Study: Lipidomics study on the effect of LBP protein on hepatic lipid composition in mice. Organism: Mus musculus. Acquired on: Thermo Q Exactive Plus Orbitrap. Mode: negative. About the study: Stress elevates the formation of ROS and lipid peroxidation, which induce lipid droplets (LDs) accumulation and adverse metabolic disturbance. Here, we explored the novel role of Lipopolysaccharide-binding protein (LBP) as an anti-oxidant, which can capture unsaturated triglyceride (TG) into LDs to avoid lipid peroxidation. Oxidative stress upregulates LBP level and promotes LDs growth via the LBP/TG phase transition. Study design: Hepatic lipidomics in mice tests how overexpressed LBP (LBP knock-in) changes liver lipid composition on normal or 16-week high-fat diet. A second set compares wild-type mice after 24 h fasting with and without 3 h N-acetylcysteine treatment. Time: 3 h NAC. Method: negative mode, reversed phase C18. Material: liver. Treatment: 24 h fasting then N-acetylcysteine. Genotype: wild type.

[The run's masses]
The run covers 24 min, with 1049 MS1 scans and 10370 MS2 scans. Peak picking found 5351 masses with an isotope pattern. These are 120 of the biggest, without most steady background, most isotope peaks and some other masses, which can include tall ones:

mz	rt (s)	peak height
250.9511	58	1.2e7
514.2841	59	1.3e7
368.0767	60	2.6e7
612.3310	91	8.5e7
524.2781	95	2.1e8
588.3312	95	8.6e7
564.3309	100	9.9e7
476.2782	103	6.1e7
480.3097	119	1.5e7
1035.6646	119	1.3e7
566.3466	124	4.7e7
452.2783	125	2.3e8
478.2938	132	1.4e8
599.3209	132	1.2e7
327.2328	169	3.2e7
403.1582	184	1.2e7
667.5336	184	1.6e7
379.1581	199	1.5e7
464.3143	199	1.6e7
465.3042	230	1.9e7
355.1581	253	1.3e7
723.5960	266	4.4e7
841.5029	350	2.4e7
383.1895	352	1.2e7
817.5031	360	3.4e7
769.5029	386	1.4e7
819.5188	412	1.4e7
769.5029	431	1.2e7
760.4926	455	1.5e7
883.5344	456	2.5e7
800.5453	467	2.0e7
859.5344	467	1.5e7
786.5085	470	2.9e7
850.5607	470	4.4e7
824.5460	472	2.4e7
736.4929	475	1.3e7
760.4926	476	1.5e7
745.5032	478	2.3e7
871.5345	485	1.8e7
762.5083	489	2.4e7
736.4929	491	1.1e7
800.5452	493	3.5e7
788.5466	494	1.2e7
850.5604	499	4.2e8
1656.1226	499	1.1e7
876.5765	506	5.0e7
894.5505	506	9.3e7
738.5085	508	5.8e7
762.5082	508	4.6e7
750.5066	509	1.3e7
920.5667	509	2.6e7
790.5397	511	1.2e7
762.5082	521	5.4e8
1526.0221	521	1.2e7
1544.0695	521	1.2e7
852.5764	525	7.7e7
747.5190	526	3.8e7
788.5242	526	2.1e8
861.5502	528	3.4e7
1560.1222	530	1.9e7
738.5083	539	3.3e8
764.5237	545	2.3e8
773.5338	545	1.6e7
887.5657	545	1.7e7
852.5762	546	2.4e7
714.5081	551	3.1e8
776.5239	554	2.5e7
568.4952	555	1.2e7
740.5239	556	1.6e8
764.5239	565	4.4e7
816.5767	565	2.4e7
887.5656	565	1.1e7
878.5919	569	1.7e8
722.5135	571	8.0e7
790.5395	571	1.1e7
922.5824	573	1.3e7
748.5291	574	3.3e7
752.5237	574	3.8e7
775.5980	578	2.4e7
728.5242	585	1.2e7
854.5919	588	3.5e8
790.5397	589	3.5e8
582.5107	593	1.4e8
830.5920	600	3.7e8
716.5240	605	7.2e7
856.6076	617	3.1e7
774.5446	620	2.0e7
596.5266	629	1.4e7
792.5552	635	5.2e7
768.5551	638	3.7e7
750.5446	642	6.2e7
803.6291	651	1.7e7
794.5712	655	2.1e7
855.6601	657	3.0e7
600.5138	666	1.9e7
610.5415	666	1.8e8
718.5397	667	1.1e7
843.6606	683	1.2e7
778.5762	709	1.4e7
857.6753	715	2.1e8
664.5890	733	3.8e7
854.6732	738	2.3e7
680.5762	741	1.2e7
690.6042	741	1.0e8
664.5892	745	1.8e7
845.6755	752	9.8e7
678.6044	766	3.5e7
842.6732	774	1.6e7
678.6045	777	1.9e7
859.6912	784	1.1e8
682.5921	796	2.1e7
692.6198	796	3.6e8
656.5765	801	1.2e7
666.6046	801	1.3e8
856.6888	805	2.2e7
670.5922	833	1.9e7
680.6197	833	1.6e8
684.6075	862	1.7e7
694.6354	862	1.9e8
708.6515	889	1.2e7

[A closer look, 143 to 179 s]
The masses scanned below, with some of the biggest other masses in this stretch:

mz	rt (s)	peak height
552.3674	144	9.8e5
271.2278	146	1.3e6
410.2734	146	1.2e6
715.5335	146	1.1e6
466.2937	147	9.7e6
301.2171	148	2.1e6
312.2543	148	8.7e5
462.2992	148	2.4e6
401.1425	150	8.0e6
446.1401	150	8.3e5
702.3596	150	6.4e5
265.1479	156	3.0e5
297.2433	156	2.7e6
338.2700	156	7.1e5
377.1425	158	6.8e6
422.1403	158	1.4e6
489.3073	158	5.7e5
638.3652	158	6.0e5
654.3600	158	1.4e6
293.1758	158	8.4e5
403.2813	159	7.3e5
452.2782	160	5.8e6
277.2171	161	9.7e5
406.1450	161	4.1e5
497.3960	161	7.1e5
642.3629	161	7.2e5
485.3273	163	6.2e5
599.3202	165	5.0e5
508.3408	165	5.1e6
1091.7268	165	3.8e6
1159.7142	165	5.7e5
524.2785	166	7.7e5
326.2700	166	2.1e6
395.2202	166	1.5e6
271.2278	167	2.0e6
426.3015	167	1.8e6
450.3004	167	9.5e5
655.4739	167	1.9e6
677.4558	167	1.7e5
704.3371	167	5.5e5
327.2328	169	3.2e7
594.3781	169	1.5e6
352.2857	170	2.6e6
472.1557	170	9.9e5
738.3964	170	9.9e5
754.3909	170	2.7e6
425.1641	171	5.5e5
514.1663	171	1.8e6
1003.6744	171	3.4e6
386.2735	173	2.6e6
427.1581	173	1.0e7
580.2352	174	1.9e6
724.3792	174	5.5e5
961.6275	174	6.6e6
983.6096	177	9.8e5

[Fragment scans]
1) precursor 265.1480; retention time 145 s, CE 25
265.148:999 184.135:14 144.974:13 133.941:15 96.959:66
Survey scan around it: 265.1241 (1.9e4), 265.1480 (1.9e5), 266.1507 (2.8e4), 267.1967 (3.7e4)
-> Best ion formula, uncertain: C12H25O4S-. Estimated probability 0.51.
Peak formulas, by exact mass: m/z 96.959 HO4S-; m/z 265.148 C12H25O4S- (precursor)
Chance of each structure for C12H26O4S [M-H]-: Dodecyl sulfate, CCCCCCCCCCCCOS(=O)(=O)O 0.34; not listed 0.66

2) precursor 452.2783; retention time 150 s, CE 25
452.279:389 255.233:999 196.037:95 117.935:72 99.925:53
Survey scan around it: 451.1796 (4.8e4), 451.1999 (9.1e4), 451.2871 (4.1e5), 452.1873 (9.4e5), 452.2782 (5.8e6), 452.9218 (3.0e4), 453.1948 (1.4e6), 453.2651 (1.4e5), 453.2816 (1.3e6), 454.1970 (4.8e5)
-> [M-H]- of LPE 16:0, C21H44NO7P (rule-based lipid annotation).
Peak formulas, by exact mass: m/z 196.037 C5H11NO5P-; m/z 255.233 C16H31O2-; m/z 452.279 C21H43NO7P- (precursor)

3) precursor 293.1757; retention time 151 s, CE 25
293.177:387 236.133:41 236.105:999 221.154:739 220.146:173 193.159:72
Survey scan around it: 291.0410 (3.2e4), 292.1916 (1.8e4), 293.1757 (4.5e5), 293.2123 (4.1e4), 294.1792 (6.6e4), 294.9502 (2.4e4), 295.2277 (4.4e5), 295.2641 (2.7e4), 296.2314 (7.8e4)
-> Ion C17H25O4-, likely [M-H]- of C17H26O4; structure open. Estimated probability 0.98.
Peak formulas, by exact mass: m/z 193.159 C13H21O-; m/z 220.146 C14H20O2-•; m/z 221.154 C14H21O2-; m/z 236.105 C13H16O4-•; m/z 293.177 C17H25O4- (precursor)
Chance of each structure for C17H26O4 [M-H]-: CC(C)(C)C1=CC(O)(CCC(=O)O)C=C(C(C)(C)C)C1=O 0.36; CCOC(=O)C1=CC(O)(C(C)(C)C)C(=O)C(C(C)(C)C)=C1 0.04; (3,5-ditert-butyl-4-hydroxyphenyl) 3-hydroxypropanoate, CC(C)(C)c1cc(OC(=O)CCO)cc(C(C)(C)C)c1O 0.04; not listed 0.56

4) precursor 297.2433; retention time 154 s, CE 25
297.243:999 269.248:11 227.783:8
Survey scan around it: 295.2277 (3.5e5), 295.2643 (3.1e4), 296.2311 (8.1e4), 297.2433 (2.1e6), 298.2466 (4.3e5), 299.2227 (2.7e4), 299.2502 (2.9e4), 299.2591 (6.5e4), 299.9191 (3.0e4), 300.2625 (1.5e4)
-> Best ion formula, uncertain: C18H33O3-. A better scan would help confirm this. Estimated probability 0.80.
Peak formulas, by exact mass: m/z 269.248 C17H33O2-; m/z 297.243 C18H33O3- (precursor)

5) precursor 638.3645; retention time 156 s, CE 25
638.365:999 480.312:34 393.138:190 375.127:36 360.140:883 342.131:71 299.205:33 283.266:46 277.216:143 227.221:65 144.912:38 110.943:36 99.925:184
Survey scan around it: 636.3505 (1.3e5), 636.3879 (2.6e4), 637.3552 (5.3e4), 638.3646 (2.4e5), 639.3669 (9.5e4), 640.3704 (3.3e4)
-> Formula: undetermined. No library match.

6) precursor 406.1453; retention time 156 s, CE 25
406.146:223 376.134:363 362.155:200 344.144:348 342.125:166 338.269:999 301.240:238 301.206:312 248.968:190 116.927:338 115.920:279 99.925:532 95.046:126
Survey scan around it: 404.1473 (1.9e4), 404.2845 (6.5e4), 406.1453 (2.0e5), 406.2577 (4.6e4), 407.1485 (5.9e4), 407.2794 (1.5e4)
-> Neutral losses: CH2O to 376.134, CO2 to 362.155. Formula: undetermined. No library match.

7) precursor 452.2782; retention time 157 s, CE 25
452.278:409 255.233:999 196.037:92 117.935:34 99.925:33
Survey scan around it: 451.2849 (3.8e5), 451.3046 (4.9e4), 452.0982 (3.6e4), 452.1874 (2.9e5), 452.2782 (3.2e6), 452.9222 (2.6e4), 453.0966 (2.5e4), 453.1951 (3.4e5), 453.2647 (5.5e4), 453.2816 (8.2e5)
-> Fragments are those of a lysophosphatidylethanolamine. Mass fits LPE 16:0, C21H44NO7P, as [M-H]-.
Peak formulas, by exact mass: m/z 196.037 C5H11NO5P-; m/z 255.233 C16H31O2-; m/z 452.278 C21H43NO7P- (precursor)

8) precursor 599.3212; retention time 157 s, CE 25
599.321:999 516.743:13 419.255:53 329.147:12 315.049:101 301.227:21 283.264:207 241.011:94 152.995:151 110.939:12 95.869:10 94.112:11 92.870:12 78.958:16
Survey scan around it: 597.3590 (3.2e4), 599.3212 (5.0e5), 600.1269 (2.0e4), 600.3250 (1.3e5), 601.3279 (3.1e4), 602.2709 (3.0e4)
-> Fragments are those of a lysophosphatidylinositol. Mass fits LPI 18:0, C27H53O12P, as [M-H]-.
Peak formulas, by exact mass: m/z 152.995 C3H6O5P-; m/z 241.011 C6H10O8P-; m/z 283.264 C18H35O2-; m/z 315.049 C9H16O10P-; m/z 419.255 C21H40O6P-; m/z 599.321 C27H52O12P- (precursor)

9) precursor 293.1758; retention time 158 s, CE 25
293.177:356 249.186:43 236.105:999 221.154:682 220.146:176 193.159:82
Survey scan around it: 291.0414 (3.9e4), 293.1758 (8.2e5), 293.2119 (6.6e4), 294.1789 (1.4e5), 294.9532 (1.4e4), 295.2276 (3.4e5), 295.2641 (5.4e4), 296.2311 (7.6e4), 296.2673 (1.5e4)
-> Composition C17H25O4-; not identified further. Estimated probability 1.00.
Peak formulas, by exact mass: m/z 193.159 C13H21O-; m/z 220.146 C14H20O2-•; m/z 221.154 C14H21O2-; m/z 236.105 C13H16O4-•; m/z 249.186 C16H25O2-; m/z 293.177 C17H25O4- (precursor)

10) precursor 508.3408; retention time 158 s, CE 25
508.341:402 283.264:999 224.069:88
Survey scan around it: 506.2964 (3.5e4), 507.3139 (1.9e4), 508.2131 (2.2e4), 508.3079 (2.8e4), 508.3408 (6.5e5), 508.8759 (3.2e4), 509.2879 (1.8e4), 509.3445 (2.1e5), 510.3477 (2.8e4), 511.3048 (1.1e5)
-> Ion C25H51NO7P-, likely [M-H]- of C25H52NO7P; structure open. Estimated probability 0.99. Likely class: Glycerophospholipids.
Peak formulas, by exact mass: m/z 224.069 C7H15NO5P-; m/z 283.264 C18H35O2-; m/z 508.341 C25H51NO7P- (precursor)
Chance of each structure for C25H52NO7P [M-H]-: CCCCCCCCCCCCCCCCCC(=O)OCC(O)COP(=O)(O)OCCN(C)C 0.47; not listed 0.53

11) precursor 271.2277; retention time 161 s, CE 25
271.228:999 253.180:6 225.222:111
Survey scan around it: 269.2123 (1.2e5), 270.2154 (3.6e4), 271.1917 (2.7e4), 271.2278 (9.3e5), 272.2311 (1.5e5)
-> Composition C16H31O3-; not identified further. Estimated probability 0.98. Likely class: Fatty Acyls.
Peak formulas, by exact mass: m/z 225.222 C15H29O-; m/z 271.228 C16H31O3- (precursor)

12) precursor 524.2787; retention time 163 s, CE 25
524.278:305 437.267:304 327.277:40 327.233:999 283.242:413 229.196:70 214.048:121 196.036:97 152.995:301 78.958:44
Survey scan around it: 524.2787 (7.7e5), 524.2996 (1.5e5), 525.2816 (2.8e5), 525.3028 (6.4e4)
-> LPE 22:6, C27H44NO7P, [M-H]-; lysophosphatidylethanolamine by its class-specific fragments.
Peak formulas, by exact mass: m/z 152.995 C3H6O5P-; m/z 214.048 C5H13NO6P-; m/z 229.196 C17H25-; m/z 283.242 C21H31-; m/z 327.233 C22H31O2-; m/z 524.278 C27H43NO7P- (precursor)

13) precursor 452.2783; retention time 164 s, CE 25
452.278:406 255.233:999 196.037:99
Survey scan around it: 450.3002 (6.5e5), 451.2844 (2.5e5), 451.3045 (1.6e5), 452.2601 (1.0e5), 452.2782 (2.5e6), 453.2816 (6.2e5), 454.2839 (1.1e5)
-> LPE 16:0, C21H44NO7P, [M-H]-; lysophosphatidylethanolamine by its class-specific fragments.
Peak formulas, by exact mass: m/z 196.037 C5H11NO5P-; m/z 255.233 C16H31O2-; m/z 452.278 C21H43NO7P- (precursor)

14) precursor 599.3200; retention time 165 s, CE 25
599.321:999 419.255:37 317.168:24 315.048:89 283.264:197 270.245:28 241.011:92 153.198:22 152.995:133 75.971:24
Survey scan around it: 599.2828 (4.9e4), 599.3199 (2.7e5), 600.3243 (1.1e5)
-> LPI 18:0, C27H53O12P, [M-H]-; lysophosphatidylinositol by its class-specific fragments. Branching and the place of the chain on the backbone are not determined.
Peak formulas, by exact mass: m/z 152.995 C3H6O5P-; m/z 241.011 C6H10O8P-; m/z 283.264 C18H35O2-; m/z 315.048 C9H16O10P-; m/z 599.321 C27H52O12P- (precursor)

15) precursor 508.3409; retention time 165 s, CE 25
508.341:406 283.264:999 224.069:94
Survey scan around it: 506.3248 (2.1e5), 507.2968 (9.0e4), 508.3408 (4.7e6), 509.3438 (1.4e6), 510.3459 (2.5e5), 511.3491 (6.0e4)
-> Ion C25H51NO7P-, likely [M-H]- of C25H52NO7P; structure open. Estimated probability 0.99. Likely class: Glycerophospholipids.
Peak formulas, by exact mass: m/z 224.069 C7H15NO5P-; m/z 283.264 C18H35O2-; m/z 508.341 C25H51NO7P- (precursor)
Chance of each structure for C25H52NO7P [M-H]-: CCCCCCCCCCCCCCCCCC(=O)OCC(O)COP(=O)(O)OCCN(C)C 0.47; not listed 0.53

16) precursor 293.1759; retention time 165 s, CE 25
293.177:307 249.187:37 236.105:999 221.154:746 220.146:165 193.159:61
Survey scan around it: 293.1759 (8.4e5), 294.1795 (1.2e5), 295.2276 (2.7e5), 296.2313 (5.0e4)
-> Composition C17H25O4-; not identified further. Estimated probability 1.00.
Peak formulas, by exact mass: m/z 193.159 C13H21O-; m/z 220.146 C14H20O2-•; m/z 221.154 C14H21O2-; m/z 236.105 C13H16O4-•; m/z 293.177 C17H25O4- (precursor)

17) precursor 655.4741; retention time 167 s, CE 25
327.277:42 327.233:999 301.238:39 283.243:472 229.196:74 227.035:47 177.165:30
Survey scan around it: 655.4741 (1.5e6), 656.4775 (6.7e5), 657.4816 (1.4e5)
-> Composition C44H63O4-; not identified further. Estimated probability 1.00.
Peak formulas, by exact mass: m/z 227.035 C13H7O4-; m/z 229.196 C17H25-; m/z 283.243 C21H31-; m/z 327.233 C22H31O2-

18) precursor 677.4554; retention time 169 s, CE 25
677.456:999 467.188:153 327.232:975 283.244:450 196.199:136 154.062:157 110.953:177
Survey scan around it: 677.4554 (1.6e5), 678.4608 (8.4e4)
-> Composition C44H62NaO4-; not identified further. This ion alone may not settle the call. Estimated probability 0.96.
Peak formulas, by exact mass: m/z 283.244 C21H31-; m/z 327.232 C22H31O2-; m/z 677.456 C44H62NaO4- (precursor)

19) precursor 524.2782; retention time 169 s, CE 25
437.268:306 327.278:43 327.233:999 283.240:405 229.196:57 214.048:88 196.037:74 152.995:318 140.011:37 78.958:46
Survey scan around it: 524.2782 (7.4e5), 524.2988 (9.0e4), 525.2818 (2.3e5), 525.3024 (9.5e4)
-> [M-H]- of LPE 22:6, C27H44NO7P (rule-based lipid annotation).
Peak formulas, by exact mass: m/z 78.958 O3P-; m/z 152.995 C3H6O5P-; m/z 196.037 C5H11NO5P-; m/z 214.048 C5H13NO6P-; m/z 229.196 C17H25-; m/z 327.233 C22H31O2-

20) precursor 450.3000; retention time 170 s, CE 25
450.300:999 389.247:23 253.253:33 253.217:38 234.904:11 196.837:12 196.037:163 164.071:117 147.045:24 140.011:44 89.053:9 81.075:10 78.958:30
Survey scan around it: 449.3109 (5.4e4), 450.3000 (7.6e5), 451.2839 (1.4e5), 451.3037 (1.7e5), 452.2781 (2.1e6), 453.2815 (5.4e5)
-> Composition C29H40NO3-; not identified further. A better scan would help confirm this.

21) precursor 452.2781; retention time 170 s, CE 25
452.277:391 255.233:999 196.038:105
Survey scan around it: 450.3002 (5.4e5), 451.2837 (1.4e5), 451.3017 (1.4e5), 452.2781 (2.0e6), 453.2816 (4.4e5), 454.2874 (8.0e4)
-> Lipid: LPE 16:0 (C21H44NO7P, [M-H]-).
Peak formulas, by exact mass: m/z 196.038 C5H11NO5P-; m/z 255.233 C16H31O2-; m/z 452.277 C21H43NO7P- (precursor)

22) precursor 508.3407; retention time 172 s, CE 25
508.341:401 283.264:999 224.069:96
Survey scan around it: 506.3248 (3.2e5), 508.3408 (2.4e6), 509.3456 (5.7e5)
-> Ion C25H51NO7P-, likely [M-H]- of C25H52NO7P; structure open. Estimated probability 0.99. Likely class: Glycerophospholipids.
Peak formulas, by exact mass: m/z 224.069 C7H15NO5P-; m/z 283.264 C18H35O2-; m/z 508.341 C25H51NO7P- (precursor)
Chance of each structure for C25H52NO7P [M-H]-: CCCCCCCCCCCCCCCCCC(=O)OCC(O)COP(=O)(O)OCCN(C)C 0.47; not listed 0.53

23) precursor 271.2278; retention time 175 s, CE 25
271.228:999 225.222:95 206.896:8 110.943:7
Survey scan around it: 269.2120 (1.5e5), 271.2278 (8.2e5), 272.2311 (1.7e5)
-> Composition C16H31O3-; not identified further. Estimated probability 1.00. Likely class: Fatty Acyls.
Peak formulas, by exact mass: m/z 225.222 C15H29O-; m/z 271.228 C16H31O3- (precursor)

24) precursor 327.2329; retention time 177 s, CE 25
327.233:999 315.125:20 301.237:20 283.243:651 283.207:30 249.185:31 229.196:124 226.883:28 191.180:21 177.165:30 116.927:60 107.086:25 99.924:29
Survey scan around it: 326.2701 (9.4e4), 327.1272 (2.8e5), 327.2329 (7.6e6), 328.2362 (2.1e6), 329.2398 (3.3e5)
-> [M-H]- of FA 22:6, C22H32O2. Estimated probability 0.94.
Peak formulas, by exact mass: m/z 177.165 C13H21-; m/z 229.196 C17H25-; m/z 249.185 C16H25O2-; m/z 283.207 C20H27O-; m/z 283.243 C21H31-; m/z 327.233 C22H31O2- (precursor)

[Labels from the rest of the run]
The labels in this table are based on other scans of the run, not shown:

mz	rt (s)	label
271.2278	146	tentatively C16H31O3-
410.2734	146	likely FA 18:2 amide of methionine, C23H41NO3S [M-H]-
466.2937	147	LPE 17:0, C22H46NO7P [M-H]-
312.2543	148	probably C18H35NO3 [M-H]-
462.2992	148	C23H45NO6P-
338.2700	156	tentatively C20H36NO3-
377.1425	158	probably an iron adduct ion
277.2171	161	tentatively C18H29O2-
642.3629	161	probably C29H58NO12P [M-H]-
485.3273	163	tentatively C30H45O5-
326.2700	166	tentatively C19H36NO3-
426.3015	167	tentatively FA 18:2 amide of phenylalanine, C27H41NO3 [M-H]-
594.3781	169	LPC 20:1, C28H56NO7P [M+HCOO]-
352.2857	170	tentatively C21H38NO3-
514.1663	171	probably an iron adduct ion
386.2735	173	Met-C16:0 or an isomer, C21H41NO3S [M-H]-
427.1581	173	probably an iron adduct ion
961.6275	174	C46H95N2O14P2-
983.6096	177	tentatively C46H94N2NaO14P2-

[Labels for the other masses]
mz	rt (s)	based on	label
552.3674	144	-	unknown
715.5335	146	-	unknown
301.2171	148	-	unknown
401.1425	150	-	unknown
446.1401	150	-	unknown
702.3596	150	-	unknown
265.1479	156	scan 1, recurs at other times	tentatively C12H25O4S- (perhaps background, or a peak's tail)
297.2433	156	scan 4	tentatively C18H33O3-
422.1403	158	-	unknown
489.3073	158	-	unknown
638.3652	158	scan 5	unknown
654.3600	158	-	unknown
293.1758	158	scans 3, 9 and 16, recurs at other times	probably C17H26O4 [M-H]- (perhaps background, or a peak's tail)
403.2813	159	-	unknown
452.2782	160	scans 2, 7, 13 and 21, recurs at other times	LPE 16:0, C21H44NO7P [M-H]- (perhaps background, or a peak's tail)
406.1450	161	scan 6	unknown
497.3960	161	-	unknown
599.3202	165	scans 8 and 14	LPI 18:0, C27H53O12P [M-H]-
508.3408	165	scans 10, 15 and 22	probably C25H52NO7P [M-H]-
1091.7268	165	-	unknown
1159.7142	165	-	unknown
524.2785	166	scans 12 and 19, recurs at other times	LPE 22:6, C27H44NO7P [M-H]- (perhaps background, or a peak's tail)
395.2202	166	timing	probably [M-H+HCOONa]- of the molecule that gives 327.2328 (FA 22:6)
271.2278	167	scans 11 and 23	C16H31O3-
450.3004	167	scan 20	probably C29H40NO3-
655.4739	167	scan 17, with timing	probably [2M-H]- of the molecule that gives 327.2328 (FA 22:6)
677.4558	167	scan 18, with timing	probably [2M+Na-2H]- of the molecule that gives 327.2328 (FA 22:6)
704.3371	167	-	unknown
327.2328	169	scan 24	FA 22:6, C22H32O2 [M-H]-
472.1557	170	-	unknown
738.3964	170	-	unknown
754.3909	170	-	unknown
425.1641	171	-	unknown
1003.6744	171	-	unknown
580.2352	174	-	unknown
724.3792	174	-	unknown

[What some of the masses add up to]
- At 169 s, 4 masses probably come from one molecule, FA 22:6 (C22H32O2): 327.2328 [M-H]-, 395.2202 [M-H+HCOONa]-, 655.4739 [2M-H]- and 677.4558 [2M+Na-2H]-.